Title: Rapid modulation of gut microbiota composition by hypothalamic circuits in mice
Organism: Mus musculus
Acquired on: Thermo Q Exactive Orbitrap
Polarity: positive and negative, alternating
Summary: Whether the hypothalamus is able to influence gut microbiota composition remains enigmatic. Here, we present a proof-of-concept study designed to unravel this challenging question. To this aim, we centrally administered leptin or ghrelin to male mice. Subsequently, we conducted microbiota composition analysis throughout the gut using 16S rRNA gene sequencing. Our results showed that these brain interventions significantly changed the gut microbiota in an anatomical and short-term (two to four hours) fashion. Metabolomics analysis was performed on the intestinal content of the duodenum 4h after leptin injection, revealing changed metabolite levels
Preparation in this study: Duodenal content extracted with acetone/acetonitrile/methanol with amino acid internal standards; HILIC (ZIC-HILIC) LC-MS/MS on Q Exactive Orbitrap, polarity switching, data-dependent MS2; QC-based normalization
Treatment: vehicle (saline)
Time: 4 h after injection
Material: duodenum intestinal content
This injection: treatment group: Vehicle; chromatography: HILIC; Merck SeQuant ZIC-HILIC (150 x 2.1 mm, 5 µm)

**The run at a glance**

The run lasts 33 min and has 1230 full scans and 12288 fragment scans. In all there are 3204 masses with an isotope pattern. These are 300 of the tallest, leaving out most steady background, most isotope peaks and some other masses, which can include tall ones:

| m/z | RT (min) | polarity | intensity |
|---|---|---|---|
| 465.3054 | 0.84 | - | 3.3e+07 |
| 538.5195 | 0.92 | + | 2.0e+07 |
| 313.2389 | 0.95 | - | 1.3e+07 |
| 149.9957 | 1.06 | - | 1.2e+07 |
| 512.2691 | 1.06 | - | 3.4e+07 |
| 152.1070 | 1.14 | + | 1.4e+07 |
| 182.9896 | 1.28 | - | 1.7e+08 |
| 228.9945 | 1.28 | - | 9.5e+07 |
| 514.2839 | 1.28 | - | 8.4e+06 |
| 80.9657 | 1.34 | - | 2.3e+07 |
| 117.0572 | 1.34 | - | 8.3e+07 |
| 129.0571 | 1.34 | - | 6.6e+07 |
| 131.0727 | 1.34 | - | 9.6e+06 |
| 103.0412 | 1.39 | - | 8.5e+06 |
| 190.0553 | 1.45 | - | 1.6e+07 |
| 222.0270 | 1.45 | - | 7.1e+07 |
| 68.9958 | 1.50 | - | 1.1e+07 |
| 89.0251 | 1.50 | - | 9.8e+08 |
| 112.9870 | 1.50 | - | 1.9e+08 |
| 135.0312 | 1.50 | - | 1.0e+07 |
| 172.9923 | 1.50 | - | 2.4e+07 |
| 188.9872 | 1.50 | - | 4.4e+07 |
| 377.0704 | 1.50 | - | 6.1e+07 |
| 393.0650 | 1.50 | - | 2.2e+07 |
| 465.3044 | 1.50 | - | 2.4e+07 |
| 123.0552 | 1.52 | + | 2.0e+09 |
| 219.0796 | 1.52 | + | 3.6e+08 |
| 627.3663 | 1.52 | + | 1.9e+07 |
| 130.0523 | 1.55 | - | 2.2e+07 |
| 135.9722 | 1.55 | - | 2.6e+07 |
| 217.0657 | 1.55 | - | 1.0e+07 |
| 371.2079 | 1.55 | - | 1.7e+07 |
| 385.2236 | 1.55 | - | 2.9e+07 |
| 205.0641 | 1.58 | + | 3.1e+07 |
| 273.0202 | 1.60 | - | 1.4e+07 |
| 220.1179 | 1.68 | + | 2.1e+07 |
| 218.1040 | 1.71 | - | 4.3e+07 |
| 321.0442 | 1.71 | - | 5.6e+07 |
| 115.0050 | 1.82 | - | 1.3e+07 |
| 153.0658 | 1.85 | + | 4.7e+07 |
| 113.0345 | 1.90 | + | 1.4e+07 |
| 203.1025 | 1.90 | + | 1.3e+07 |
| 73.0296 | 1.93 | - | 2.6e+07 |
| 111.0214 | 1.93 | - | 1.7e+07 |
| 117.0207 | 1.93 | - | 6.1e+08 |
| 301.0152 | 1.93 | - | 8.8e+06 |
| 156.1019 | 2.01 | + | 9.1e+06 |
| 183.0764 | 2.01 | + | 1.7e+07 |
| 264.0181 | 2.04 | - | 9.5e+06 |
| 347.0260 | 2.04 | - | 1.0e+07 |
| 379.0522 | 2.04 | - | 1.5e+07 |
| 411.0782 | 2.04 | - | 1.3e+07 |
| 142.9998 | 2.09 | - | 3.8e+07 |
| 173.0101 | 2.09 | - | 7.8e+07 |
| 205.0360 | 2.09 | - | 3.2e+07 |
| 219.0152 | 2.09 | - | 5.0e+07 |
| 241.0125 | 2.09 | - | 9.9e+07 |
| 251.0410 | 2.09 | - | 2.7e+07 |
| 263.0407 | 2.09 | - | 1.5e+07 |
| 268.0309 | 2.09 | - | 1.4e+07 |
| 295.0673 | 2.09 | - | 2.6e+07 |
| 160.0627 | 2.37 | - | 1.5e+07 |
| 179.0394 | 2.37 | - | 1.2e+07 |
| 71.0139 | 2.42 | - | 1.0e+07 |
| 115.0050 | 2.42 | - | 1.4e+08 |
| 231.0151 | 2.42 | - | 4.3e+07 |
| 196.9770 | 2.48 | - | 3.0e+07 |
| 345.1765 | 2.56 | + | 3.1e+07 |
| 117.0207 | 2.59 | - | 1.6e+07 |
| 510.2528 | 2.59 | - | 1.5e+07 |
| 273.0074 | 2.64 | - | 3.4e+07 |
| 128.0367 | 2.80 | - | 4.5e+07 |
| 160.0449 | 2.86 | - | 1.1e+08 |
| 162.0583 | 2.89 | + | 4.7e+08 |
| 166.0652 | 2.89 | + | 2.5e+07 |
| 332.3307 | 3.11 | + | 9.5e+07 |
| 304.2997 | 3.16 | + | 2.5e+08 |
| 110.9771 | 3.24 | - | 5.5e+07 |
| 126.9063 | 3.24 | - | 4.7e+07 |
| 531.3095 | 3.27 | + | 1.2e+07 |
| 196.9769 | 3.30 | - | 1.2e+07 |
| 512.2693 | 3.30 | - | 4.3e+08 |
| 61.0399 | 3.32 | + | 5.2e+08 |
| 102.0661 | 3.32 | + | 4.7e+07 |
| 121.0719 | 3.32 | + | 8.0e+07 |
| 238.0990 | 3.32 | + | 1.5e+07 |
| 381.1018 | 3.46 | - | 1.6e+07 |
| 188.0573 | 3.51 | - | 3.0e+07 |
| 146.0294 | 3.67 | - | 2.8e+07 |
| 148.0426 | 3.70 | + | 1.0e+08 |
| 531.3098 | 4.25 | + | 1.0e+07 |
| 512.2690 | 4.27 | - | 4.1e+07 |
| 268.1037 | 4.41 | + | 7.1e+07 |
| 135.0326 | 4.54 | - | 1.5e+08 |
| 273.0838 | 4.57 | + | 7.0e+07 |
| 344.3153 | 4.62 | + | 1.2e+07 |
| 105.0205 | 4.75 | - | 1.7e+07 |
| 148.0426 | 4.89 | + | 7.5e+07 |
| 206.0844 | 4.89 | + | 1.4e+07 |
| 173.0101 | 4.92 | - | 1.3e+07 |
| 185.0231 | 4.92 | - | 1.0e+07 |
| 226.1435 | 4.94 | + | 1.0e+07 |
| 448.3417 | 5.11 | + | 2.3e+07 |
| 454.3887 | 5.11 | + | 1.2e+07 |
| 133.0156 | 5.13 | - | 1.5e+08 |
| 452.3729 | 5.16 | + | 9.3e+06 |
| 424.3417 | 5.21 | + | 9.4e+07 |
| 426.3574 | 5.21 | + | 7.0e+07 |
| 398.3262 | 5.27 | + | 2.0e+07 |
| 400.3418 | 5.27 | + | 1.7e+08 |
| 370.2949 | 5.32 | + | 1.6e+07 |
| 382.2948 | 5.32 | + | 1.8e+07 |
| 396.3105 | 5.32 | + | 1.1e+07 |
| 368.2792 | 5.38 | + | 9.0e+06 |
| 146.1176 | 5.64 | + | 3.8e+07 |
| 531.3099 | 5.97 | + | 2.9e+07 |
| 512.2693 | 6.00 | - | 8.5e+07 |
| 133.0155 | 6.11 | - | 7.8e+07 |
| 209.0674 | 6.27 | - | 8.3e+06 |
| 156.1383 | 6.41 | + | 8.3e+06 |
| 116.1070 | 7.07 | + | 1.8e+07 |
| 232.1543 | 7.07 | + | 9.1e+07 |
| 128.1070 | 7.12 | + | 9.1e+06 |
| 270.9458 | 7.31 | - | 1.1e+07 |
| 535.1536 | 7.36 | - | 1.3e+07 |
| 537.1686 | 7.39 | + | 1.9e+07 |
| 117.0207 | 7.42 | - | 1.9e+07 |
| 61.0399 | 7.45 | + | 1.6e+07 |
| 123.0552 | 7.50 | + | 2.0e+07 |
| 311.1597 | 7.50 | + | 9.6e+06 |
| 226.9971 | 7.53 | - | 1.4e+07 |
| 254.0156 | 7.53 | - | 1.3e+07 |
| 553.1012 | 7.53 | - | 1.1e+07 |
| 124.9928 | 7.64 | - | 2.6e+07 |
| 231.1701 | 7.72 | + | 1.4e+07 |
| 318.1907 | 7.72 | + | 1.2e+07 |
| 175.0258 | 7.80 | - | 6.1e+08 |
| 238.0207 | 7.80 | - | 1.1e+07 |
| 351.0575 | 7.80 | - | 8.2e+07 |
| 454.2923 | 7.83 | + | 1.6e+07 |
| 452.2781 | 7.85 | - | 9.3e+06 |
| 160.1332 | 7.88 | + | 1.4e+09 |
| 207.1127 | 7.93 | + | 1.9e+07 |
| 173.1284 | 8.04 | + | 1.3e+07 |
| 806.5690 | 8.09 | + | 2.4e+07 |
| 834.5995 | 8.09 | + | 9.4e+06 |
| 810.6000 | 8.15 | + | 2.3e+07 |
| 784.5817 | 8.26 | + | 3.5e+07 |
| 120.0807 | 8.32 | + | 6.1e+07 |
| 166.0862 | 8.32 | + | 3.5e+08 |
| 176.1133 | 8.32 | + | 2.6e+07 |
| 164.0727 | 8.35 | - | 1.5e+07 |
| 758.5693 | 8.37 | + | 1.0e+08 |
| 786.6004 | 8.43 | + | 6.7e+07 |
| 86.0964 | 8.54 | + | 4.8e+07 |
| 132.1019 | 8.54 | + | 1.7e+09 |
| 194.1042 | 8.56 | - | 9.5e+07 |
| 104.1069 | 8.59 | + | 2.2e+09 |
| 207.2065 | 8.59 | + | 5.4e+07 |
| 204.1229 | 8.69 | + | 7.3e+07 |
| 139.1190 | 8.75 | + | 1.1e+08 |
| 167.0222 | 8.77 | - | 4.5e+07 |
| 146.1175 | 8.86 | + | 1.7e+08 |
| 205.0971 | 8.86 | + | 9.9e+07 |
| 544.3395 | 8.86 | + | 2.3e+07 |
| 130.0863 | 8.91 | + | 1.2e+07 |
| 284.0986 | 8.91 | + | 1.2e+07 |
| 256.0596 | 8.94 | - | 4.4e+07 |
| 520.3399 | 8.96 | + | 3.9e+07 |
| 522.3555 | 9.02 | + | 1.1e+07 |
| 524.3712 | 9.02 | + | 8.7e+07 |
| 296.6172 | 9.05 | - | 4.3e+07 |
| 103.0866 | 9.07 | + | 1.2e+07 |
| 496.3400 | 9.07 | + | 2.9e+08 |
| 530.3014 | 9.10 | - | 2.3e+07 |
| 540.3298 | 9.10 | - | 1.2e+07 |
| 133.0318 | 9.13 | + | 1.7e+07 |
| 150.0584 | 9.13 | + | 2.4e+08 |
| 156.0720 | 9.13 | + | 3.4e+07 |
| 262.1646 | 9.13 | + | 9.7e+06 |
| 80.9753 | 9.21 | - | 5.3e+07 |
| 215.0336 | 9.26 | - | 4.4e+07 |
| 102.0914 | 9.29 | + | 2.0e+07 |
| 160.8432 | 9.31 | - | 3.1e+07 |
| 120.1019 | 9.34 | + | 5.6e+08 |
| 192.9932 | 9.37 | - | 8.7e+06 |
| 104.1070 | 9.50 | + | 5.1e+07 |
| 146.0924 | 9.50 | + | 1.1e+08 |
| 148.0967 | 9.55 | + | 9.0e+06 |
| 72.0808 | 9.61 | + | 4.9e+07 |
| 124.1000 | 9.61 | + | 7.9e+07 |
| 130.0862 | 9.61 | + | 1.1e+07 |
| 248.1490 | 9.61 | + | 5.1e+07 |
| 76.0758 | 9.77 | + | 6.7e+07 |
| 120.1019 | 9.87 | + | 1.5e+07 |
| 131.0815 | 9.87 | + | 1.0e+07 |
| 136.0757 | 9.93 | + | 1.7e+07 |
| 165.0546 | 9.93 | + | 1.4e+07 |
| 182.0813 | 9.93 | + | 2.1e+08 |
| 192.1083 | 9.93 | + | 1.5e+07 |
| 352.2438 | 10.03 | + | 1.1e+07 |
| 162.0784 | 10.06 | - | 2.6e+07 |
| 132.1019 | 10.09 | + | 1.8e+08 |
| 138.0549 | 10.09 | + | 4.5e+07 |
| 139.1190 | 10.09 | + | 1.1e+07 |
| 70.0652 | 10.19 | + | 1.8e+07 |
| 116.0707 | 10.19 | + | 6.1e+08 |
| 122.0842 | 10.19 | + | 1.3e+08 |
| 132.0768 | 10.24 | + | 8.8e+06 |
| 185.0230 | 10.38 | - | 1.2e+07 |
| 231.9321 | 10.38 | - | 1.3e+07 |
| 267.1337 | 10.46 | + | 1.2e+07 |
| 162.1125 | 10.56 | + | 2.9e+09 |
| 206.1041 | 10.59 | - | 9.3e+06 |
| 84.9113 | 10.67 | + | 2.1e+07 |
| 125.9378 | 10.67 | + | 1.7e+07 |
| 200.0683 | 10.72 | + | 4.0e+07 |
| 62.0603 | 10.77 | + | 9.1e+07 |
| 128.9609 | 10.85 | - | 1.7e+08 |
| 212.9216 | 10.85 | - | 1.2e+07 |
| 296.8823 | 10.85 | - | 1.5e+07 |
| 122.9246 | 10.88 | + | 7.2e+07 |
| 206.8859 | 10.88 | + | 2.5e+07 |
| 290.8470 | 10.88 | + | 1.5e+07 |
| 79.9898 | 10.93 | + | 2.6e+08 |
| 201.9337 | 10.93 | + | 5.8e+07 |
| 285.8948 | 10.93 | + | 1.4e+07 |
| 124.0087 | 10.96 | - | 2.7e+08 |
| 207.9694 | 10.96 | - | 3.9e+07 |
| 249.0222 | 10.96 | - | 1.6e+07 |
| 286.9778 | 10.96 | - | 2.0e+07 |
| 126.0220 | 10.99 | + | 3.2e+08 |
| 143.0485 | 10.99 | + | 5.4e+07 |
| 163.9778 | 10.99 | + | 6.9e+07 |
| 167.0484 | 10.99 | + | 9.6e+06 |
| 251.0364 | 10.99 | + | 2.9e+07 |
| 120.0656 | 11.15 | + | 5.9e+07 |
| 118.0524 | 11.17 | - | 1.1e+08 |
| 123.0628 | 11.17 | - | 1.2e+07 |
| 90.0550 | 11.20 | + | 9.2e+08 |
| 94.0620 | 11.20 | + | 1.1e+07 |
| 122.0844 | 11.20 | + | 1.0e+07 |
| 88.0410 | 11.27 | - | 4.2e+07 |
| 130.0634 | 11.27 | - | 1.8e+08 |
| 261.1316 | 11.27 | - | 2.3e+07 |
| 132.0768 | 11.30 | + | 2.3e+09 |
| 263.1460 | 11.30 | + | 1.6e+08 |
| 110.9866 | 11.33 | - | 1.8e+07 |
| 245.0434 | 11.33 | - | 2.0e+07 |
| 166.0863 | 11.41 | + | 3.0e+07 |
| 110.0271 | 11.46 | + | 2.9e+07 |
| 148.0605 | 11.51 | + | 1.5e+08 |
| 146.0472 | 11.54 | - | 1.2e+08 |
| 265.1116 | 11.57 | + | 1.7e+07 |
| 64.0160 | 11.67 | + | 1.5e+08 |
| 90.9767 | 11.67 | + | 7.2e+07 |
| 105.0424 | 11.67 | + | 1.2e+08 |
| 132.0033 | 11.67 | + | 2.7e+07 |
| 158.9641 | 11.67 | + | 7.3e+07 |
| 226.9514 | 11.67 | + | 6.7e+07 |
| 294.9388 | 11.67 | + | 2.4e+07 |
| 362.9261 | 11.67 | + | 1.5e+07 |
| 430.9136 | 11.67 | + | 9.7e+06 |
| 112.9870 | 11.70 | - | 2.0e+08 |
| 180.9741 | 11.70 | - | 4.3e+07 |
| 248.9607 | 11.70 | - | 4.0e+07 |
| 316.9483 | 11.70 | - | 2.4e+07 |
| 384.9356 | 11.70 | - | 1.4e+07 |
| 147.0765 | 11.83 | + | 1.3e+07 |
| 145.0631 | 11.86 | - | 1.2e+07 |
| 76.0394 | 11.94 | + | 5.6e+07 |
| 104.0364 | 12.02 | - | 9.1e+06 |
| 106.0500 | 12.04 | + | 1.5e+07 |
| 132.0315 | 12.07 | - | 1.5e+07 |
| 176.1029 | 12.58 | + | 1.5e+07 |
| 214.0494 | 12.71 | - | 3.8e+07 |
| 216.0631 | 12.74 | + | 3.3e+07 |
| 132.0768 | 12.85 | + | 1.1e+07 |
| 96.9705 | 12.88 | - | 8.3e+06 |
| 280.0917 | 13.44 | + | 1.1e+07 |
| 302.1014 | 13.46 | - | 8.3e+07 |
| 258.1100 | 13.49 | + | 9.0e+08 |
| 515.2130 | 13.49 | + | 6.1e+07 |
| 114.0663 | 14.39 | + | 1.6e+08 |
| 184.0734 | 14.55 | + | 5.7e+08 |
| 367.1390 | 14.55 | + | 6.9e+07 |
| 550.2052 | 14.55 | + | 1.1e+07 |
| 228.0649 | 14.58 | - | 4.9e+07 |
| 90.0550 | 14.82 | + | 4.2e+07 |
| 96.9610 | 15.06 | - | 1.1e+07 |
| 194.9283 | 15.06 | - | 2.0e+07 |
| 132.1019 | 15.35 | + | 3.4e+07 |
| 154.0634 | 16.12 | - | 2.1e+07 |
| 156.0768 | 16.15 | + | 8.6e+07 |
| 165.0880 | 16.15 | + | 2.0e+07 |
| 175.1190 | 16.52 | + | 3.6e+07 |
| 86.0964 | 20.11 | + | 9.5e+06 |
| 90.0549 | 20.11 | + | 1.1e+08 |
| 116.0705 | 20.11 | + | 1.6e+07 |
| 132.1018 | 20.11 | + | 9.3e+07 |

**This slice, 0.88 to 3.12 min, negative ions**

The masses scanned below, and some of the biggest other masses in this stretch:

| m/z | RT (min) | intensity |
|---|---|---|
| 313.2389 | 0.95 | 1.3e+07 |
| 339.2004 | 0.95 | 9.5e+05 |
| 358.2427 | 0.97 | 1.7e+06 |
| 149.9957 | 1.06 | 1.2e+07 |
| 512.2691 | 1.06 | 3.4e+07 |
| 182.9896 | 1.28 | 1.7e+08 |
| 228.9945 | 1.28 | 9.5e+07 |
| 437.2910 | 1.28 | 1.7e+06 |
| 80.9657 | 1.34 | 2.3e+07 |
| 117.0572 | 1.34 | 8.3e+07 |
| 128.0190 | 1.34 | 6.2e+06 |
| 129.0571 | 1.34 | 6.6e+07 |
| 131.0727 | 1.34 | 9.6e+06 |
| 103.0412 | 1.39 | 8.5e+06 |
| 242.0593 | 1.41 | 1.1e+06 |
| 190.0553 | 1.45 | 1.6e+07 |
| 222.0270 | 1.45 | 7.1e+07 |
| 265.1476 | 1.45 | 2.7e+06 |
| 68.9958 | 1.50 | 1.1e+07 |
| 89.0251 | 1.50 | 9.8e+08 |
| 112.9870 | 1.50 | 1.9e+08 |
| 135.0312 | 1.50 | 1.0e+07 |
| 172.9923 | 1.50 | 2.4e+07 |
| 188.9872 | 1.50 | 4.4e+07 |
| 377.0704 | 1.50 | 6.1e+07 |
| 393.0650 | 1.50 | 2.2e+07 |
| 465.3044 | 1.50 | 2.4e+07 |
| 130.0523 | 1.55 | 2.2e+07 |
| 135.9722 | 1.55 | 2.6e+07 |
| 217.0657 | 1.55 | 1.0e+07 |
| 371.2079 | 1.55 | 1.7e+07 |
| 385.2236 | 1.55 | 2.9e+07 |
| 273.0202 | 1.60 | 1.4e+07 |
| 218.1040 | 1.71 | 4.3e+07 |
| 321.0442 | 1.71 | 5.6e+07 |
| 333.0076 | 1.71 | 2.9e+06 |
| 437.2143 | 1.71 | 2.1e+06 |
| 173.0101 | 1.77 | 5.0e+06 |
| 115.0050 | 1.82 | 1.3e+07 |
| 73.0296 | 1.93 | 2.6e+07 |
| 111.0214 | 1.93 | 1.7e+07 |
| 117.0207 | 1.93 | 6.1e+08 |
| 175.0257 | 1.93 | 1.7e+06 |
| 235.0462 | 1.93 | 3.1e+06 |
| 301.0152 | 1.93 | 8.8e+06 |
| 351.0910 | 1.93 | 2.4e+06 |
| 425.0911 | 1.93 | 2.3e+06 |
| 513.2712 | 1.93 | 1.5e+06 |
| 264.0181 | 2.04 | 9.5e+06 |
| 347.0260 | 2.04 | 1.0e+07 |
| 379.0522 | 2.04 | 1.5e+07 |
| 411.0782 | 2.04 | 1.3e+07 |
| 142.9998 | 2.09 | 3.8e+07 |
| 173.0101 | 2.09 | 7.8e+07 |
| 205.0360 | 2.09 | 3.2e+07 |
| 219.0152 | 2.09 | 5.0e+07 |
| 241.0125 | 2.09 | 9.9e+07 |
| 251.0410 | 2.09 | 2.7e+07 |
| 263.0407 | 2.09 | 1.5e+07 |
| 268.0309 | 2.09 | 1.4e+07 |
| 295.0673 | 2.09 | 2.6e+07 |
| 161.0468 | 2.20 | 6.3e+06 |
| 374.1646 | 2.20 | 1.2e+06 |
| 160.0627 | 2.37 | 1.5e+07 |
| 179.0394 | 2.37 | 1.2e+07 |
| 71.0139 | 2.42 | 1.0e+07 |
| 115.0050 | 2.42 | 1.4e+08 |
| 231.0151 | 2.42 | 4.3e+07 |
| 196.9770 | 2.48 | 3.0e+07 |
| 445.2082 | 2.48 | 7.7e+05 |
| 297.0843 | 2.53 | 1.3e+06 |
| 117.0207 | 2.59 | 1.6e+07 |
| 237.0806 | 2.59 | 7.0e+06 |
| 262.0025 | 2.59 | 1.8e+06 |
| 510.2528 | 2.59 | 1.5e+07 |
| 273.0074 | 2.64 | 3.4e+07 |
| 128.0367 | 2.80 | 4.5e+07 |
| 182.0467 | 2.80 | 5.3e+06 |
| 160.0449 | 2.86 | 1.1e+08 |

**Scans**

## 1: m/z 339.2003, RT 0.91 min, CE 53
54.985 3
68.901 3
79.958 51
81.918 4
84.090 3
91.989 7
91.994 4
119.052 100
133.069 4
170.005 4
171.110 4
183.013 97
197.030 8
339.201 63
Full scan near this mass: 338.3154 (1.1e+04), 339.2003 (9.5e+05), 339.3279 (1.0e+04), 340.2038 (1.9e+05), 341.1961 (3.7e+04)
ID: Likely calcium adduct ion: CaC13H35N2O3S-.

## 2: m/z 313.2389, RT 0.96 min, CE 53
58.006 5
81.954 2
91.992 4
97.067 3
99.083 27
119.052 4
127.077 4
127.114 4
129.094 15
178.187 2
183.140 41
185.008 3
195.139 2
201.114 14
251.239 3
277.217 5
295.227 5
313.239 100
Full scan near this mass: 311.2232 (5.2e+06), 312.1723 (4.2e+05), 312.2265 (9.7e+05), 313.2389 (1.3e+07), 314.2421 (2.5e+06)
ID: Ion formula C18H33O4-; adduct and structure open. Class: Fatty Acyls.
Fragment ions:
- 313.239 precursor
- 277.217 C18H29O2- (2 H2O lost)
- 251.239 C17H31O- (CH2O3 lost)
- 201.114 C10H17O4- (C8H16 lost)
- 195.139 C12H19O2- (C6H14O2 lost)
- 183.140 C11H19O2- (C7H14O2 lost)
- 127.077 C7H11O2- (C11H22O2 lost)
- 99.083 C6H11O-

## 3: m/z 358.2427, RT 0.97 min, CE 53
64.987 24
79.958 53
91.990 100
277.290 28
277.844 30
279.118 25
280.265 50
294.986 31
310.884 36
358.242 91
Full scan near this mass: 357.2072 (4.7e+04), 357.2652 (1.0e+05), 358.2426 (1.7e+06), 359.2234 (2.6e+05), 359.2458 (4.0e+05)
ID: Ranked ion formulas (unconfirmed): C19H36NO3S- 0.40.

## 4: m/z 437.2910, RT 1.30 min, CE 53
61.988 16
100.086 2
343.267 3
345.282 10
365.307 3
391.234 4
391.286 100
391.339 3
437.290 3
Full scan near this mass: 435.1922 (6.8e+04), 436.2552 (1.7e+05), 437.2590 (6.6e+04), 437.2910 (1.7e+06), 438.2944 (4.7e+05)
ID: Ion formula C25H41O6-; adduct and structure open. Class: Steroids and steroid derivatives.
Fragment ions:
- 437.290 precursor
- 391.286 C24H39O4- (CH2O2 lost)

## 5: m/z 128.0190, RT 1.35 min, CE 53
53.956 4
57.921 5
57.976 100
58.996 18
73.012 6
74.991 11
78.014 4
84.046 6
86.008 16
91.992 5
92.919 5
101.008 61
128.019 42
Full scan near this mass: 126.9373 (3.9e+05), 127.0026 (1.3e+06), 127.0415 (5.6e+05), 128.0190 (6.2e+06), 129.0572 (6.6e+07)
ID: Precursor loses HCN to 101.008, C2H2O to 86.008.

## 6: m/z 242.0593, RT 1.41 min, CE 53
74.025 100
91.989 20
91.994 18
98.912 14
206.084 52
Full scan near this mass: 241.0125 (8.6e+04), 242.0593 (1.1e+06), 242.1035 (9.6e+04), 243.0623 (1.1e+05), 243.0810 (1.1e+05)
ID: Tentative composition C11H13ClNO3-. This ion alone may not settle the call.

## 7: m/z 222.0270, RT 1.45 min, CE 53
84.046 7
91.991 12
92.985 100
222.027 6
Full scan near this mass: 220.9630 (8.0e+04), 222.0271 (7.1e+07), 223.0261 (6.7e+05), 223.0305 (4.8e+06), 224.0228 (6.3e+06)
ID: Ion formula C7H12NO3S2-; adduct and structure open. Class: Carboxylic acids and derivatives.
Fragment ions:
- 222.027 precursor
- 92.985 C2H5S2- (C5H7NO3 lost)
- 84.046 C4H6NO- (C3H6O2S2 lost)

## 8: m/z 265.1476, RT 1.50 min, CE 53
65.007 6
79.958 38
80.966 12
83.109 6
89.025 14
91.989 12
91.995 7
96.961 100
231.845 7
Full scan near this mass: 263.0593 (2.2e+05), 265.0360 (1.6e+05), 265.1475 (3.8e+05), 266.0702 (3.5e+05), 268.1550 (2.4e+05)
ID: Likely formula C12H26O4S ([M-H]-, ion C12H25O4S-). Class: Organic sulfuric acids and derivatives.
Fragment ions:
- 96.961 HO4S- (C12H24 lost)
- 89.025 C3H5O3- (C9H20OS lost)
- 80.966 HO3S- (C12H24O lost)
- 65.007 CH5OS-

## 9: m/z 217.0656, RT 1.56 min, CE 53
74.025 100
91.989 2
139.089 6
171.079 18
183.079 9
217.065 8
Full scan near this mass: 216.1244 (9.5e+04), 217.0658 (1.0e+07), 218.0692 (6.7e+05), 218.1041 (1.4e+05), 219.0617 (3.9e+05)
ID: Likely formula C8H14N2O3S ([M-H]-, ion C8H13N2O3S-). Class: Carboxylic acids and derivatives.
Candidates for C8H14N2O3S [M-H]-, with the chance of each:
- CC1(C)SCNC1C(=O)NCC(=O)O (in silico) 0.15
- not listed 0.85
Fragment ions:
- 217.065 precursor
- 171.079 C7H11N2O3- (CH2S lost)
- 74.025 C2H4NO2- (C6H9NOS lost)

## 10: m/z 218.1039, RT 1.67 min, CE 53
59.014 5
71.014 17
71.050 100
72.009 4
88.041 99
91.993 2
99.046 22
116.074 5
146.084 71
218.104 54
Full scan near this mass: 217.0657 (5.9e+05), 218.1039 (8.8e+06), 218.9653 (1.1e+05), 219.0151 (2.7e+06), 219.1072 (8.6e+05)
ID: C9H17NO5, seen as [M-H]-. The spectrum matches pantothenic acid, O=C(O)CCNC(=O)C(O)C(C)(C)CO (MSI level 2). Belongs to Organic oxygen compounds / Organooxygen compounds.
Fragment ions:
- 218.104 precursor
- 99.046 C5H7O2- (C4H9NO3 lost)
- 88.041 C3H6NO2- (C6H10O3 lost)
- 72.009 C2H2NO2- (C7H14O3 lost)
- 71.050 C4H7O- (*C(C)(C)CO)
- 71.014 C3H3O2- (C6H13NO3 lost)
- 59.014 C2H3O2- acetate or sugar cross-ring ion

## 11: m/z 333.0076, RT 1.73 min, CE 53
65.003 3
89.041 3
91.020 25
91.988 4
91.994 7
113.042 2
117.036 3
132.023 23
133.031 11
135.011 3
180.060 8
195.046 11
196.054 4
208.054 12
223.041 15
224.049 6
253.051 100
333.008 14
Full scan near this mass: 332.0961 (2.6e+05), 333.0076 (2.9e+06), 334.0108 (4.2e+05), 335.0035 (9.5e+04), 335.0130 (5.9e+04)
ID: Likely formula C15H10O7S ([M-H]-, ion C15H9O7S-). Class: Isoflavonoids.
Candidates for C15H10O7S [M-H]-, with the chance of each:
- [3-(4-hydroxyphenyl)-4-oxochromen-7-yl] hydrogen sulfate, O=c1c(-c2ccc(O)cc2)coc2cc(OS(=O)(=O)O)ccc12 0.06
- Daidzein 4'-sulfate, O=c1c(-c2ccc(OS(=O)(=O)O)cc2)coc2cc(O)ccc12 0.06
- not listed 0.88
Fragment ions:
- 333.008 precursor
- 253.051 C15H9O4- (SO3 lost)
- 208.054 C14H8O2-•
- 195.046 C13H7O2- (C2H2O5S lost)

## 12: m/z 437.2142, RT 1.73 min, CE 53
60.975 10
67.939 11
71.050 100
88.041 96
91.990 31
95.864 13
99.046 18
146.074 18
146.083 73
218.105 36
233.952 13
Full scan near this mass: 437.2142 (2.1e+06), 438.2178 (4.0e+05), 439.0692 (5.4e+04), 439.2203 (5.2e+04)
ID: Appears at about the same time as scan 10, and together they fit one molecule, C9H17NO5, as [M-H]- there and [2M-H]- here. So this ion is probably C18H33N2O10-.
Fragment ions:
- 146.083 C6H12NO3-
- 146.074 C10H10O-•
- 99.046 C5H7O2-
- 88.041 C3H6NO2-
- 71.050 C4H7O-

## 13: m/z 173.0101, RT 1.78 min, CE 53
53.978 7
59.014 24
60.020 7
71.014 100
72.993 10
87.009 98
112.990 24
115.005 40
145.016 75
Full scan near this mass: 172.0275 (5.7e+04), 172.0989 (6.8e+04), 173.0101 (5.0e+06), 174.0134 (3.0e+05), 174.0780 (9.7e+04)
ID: Ion formula C6H5O6-; adduct and structure open.
Fragment ions:
- 87.009 C3H3O3- (C3H2O3 lost)
- 72.993 C2HO3- (C4H4O3 lost)
- 71.014 C3H3O2- (C3H2O4 lost)
- 59.014 C2H3O2- (C4H2O4 lost)

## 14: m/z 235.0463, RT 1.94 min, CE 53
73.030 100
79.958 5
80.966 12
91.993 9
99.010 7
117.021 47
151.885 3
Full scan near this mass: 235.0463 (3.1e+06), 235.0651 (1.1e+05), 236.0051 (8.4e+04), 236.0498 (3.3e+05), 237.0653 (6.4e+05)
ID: Ion formula C8H11O8-; adduct and structure open.
Fragment ions:
- 99.010 C4H3O3- (C4H8O5 lost)
- 73.030 C3H5O2- (C5H6O6 lost)

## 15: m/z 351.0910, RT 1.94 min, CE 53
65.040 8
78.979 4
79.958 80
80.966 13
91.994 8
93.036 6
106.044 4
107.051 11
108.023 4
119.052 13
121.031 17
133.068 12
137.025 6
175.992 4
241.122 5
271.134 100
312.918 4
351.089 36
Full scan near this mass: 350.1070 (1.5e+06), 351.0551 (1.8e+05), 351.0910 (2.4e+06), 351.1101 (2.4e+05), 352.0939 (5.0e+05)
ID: Likely formula C17H20O6S ([M-H]-, ion C17H19O6S-).
Fragment ions:
- 351.089 precursor
- 271.134 C17H19O3- (SO3 lost)
- 137.025 C7H5O3-
- 93.036 C6H5O-
- 80.966 HO3S-
- 65.040 C5H5-

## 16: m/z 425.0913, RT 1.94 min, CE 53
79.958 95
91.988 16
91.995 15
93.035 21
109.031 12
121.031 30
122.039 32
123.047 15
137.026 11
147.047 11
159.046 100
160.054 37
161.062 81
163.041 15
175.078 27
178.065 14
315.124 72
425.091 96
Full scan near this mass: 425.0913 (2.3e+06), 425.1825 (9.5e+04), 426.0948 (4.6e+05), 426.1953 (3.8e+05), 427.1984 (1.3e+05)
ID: Tentative composition C19H21O9S-.

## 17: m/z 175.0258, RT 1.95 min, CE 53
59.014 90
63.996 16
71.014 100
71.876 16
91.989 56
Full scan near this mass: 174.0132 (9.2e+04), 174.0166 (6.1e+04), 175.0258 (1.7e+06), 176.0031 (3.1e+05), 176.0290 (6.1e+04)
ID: Fragments with one fitting formula: 71.014 C3H3O2-, 59.014 C2H3O2-.

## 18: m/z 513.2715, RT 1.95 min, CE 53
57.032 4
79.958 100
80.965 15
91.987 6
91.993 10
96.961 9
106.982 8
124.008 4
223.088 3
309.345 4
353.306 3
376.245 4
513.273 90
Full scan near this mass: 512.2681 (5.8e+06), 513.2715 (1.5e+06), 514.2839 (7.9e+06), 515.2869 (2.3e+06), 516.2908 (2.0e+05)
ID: Likely formula C26H43NO7S ([M-H]-, ion C26H42NO7S-). Class: Steroids and steroid derivatives. The selected precursor is its M+1 isotope peak.

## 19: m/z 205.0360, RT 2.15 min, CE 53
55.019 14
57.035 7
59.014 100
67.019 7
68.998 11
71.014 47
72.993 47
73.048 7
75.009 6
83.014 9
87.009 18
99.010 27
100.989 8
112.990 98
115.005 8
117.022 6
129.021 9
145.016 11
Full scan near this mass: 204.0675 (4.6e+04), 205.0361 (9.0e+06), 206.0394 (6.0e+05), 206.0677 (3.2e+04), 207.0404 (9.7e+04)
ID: Ion formula C7H9O7-; adduct and structure open.
Fragment ions:
- 100.989 C3HO4- (C4H8O3 lost)
- 87.009 C3H3O3- (C4H6O4 lost)
- 83.014 C4H3O2- (C3H6O5 lost)
- 75.009 C2H3O3- (C5H6O4 lost)
- 72.993 C2HO3- (C5H8O4 lost)
- 71.014 C3H3O2- (C4H6O5 lost)
- 68.998 C3HO2- (C4H8O5 lost)
- 67.019 C4H3O- (C3H6O6 lost)
- 59.014 C2H3O2- (C5H6O5 lost)
- 57.035 C3H5O- (C4H4O6 lost)
- 55.019 C3H3O- (C4H6O6 lost)

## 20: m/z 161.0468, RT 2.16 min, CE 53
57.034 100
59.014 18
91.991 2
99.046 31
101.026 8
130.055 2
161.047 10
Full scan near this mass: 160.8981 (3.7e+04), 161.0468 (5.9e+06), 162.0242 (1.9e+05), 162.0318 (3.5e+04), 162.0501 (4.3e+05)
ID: Likely formula C6H10O5 ([M-H]-, ion C6H9O5-).
Candidates for C6H10O5 [M-H]-, with the chance of each:
- Meglutol, CC(O)(CC(=O)O)CC(=O)O 0.31
- 3-Hydroxyadipic acid, O=C(O)CCC(O)CC(=O)O 0.04
- not listed 0.65
Fragment ions:
- 161.047 precursor
- 99.046 C5H7O2- (CH2O3 lost)
- 59.014 C2H3O2- (C4H6O3 lost)
- 57.034 C3H5O- (C3H4O4 lost)

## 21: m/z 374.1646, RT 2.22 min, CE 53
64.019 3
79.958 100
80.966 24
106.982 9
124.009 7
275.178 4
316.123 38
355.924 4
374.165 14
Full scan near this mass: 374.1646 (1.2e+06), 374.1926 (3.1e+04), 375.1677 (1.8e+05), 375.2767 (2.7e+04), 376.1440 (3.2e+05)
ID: Ranked ion formulas (unconfirmed): C17H28NO6S- 0.38.

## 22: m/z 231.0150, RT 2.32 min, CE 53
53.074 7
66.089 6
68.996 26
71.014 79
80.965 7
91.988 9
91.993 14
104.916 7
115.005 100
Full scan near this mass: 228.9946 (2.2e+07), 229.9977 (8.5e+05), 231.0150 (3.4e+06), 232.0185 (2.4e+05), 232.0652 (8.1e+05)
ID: Tentative composition C8H7O8-.

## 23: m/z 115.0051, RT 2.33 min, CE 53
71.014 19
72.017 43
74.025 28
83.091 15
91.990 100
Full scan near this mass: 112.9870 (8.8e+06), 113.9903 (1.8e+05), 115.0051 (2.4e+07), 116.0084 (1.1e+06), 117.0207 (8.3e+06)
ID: Fragments with one fitting formula: 71.014 C3H3O2-.

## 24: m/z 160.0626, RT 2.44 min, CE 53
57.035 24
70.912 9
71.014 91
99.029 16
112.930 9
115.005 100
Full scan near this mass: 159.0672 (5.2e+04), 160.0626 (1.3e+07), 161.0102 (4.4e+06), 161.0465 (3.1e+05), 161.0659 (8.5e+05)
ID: Precursor loses C2H7N to 115.005. Fragments with one fitting formula: 71.014 C3H3O2-, 57.035 C3H5O-.

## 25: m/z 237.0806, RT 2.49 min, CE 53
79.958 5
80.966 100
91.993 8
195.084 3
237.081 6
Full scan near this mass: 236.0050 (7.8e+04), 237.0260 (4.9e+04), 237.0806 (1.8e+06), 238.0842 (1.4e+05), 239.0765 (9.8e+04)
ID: Likely formula C9H18O5S ([M-H]-, ion C9H17O5S-).
Candidates for C9H18O5S [M-H]-, with the chance of each:
- CCCCCCOC(=O)CCS(=O)(=O)O (in silico) 0.12
- not listed 0.88
Fragment ions:
- 237.081 precursor
- 80.966 HO3S- (C9H16O2 lost)

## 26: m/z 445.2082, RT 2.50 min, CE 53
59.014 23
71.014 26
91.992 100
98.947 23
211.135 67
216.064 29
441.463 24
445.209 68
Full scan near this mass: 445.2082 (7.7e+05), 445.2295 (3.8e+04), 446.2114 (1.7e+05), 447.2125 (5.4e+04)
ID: Fragments with one fitting formula: 71.014 C3H3O2-, 59.014 C2H3O2-.

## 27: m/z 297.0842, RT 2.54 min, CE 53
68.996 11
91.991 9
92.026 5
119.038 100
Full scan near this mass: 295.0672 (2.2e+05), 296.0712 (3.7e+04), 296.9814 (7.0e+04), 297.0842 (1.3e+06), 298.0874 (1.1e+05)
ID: Tentatively Nebularine, OCC1OC(n2cnc3cncnc32)C(O)C1O or a related isomer (C10H12N4O4, [M+HCOO]-).
Candidates for C10H12N4O4 [M+HCOO]-, with the chance of each:
- Nebularine, OCC1OC(n2cnc3cncnc32)C(O)C1O 0.47
- not listed 0.53
Fragment ions:
- 119.038 C7H5NO-•
- 92.026 C4H2N3-

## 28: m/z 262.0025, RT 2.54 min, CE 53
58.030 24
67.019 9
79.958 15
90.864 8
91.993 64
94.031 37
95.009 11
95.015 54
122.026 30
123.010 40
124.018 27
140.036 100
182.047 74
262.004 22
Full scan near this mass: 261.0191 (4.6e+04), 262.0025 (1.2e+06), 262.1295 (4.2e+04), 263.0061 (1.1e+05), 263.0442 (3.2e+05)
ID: Tentative composition C8H8NO7S-.
Fragment ions:
- 262.004 precursor
- 182.047 C8H8NO4- (SO3 lost)
- 140.036 C6H6NO3- (C2H2O4S lost)
- 95.015 C5H3O2- (C3H5NO5S lost)
- 94.031 C5H4NO- (C3H4O6S lost)
- 67.019 C4H3O- (C4H5NO6S lost)
- 58.030 C2H4NO-

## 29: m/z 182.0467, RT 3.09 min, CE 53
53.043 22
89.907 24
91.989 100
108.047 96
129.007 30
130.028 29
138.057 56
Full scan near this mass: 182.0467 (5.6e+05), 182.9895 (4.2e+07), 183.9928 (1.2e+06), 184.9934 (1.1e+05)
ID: Precursor loses CO2 to 138.057, C2H2O3 to 108.047.

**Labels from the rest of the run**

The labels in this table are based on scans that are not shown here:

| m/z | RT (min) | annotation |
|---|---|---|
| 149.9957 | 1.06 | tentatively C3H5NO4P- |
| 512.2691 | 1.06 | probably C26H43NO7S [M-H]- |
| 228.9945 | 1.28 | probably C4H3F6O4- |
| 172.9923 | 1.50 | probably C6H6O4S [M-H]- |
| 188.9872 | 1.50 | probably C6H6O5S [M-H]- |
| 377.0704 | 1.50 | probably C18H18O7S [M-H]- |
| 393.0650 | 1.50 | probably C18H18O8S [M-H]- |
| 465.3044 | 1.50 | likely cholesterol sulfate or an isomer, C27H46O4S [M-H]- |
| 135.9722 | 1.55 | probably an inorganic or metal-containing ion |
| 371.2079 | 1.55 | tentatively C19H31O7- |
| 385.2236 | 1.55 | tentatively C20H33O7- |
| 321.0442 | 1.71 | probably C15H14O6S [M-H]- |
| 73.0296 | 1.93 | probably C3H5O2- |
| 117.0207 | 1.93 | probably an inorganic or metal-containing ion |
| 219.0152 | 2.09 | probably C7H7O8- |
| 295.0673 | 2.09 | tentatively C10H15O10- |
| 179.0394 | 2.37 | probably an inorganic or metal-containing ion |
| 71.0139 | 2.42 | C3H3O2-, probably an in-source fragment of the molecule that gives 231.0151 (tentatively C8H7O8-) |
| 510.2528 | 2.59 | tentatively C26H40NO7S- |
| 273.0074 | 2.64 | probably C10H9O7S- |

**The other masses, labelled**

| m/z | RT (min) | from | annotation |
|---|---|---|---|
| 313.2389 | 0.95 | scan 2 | C18H33O4- |
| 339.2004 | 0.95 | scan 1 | probably a calcium adduct ion |
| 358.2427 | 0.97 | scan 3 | no label |
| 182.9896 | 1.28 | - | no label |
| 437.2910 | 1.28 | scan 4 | C25H41O6- |
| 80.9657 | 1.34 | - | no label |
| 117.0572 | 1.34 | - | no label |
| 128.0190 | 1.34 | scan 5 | no label |
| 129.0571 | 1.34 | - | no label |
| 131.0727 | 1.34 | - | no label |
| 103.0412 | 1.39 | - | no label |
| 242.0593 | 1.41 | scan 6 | tentatively C11H13ClNO3- |
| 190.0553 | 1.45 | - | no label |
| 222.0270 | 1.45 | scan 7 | C7H12NO3S2- |
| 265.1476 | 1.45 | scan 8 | probably C12H26O4S [M-H]- |
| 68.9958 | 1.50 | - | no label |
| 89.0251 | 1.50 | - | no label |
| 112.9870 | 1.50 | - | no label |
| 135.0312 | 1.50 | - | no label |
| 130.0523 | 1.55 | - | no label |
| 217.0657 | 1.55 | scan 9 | probably C8H14N2O3S [M-H]- |
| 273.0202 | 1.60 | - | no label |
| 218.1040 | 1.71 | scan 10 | putatively pantothenic acid, C9H17NO5 [M-H]- |
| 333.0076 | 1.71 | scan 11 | probably C15H10O7S [M-H]- |
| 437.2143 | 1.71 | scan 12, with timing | probably [2M-H]- of the molecule that gives 218.1040 (putatively pantothenic acid) |
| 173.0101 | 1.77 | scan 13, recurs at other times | C6H5O6- (perhaps background, or a peak's tail) |
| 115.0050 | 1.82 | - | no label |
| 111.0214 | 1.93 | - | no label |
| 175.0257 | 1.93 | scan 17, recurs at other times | no label (perhaps background, or a peak's tail) |
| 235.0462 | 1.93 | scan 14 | C8H11O8- |
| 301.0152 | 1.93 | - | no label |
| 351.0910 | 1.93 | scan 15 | probably C17H20O6S [M-H]- |
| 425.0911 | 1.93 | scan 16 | tentatively C19H21O9S- |
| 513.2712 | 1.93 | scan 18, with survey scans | probably an isotope peak of 512.2681 |
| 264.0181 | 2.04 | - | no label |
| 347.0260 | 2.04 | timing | probably [2M-H]- of the molecule that gives 219.0152 (C6H6O6) |
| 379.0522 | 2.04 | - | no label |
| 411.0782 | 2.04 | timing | probably [2M-H]- of the molecule that gives 205.0360 (C7H10O7) |
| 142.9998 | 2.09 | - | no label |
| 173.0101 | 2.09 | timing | probably [M-H]- of the molecule that gives 219.0152 (C6H6O6) |
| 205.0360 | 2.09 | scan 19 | C7H9O7-, which with 251.0410, 241.0125, 268.0309 and 411.0782 fits [M-H]- of C7H10O7 |
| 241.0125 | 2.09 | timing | probably [M+Cl]- of the molecule that gives 205.0360 (C7H10O7) |
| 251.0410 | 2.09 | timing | probably [M+HCOO]- of the molecule that gives 205.0360 (C7H10O7) |
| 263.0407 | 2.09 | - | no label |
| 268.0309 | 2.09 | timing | probably [M+NO3]- of the molecule that gives 205.0360 (C7H10O7) |
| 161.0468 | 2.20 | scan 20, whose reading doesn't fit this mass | no label |
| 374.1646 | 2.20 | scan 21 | no label |
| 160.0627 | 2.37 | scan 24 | no label |
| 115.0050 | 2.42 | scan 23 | no label |
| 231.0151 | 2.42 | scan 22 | tentatively C8H7O8- |
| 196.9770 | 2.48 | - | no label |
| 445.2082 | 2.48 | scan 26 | no label |
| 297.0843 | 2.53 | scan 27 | tentatively Nebularine or an isomer, C10H12N4O4 [M+HCOO]- |
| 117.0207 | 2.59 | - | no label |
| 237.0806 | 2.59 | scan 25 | probably C9H18O5S [M-H]- |
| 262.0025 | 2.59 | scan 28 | tentatively C8H8NO7S- |
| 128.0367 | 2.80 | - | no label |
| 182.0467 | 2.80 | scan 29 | no label |
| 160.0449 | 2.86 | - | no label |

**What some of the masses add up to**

- At 1.71 min, 2 masses probably come from one molecule, putatively pantothenic acid (C9H17NO5): 218.1040 [M-H]- and 437.2143 [2M-H]-.
- At 2.09 min, 5 masses probably come from one molecule, C7H10O7: 205.0360 [M-H]-, 251.0410 [M+HCOO]-, 241.0125 [M+Cl]-, 268.0309 [M+NO3]- and 411.0782 [2M-H]-.
- At 2.09 min, 3 masses probably come from one molecule, C6H6O6: 219.0152 [M+HCOO]-, 173.0101 [M-H]- and 347.0260 [2M-H]-.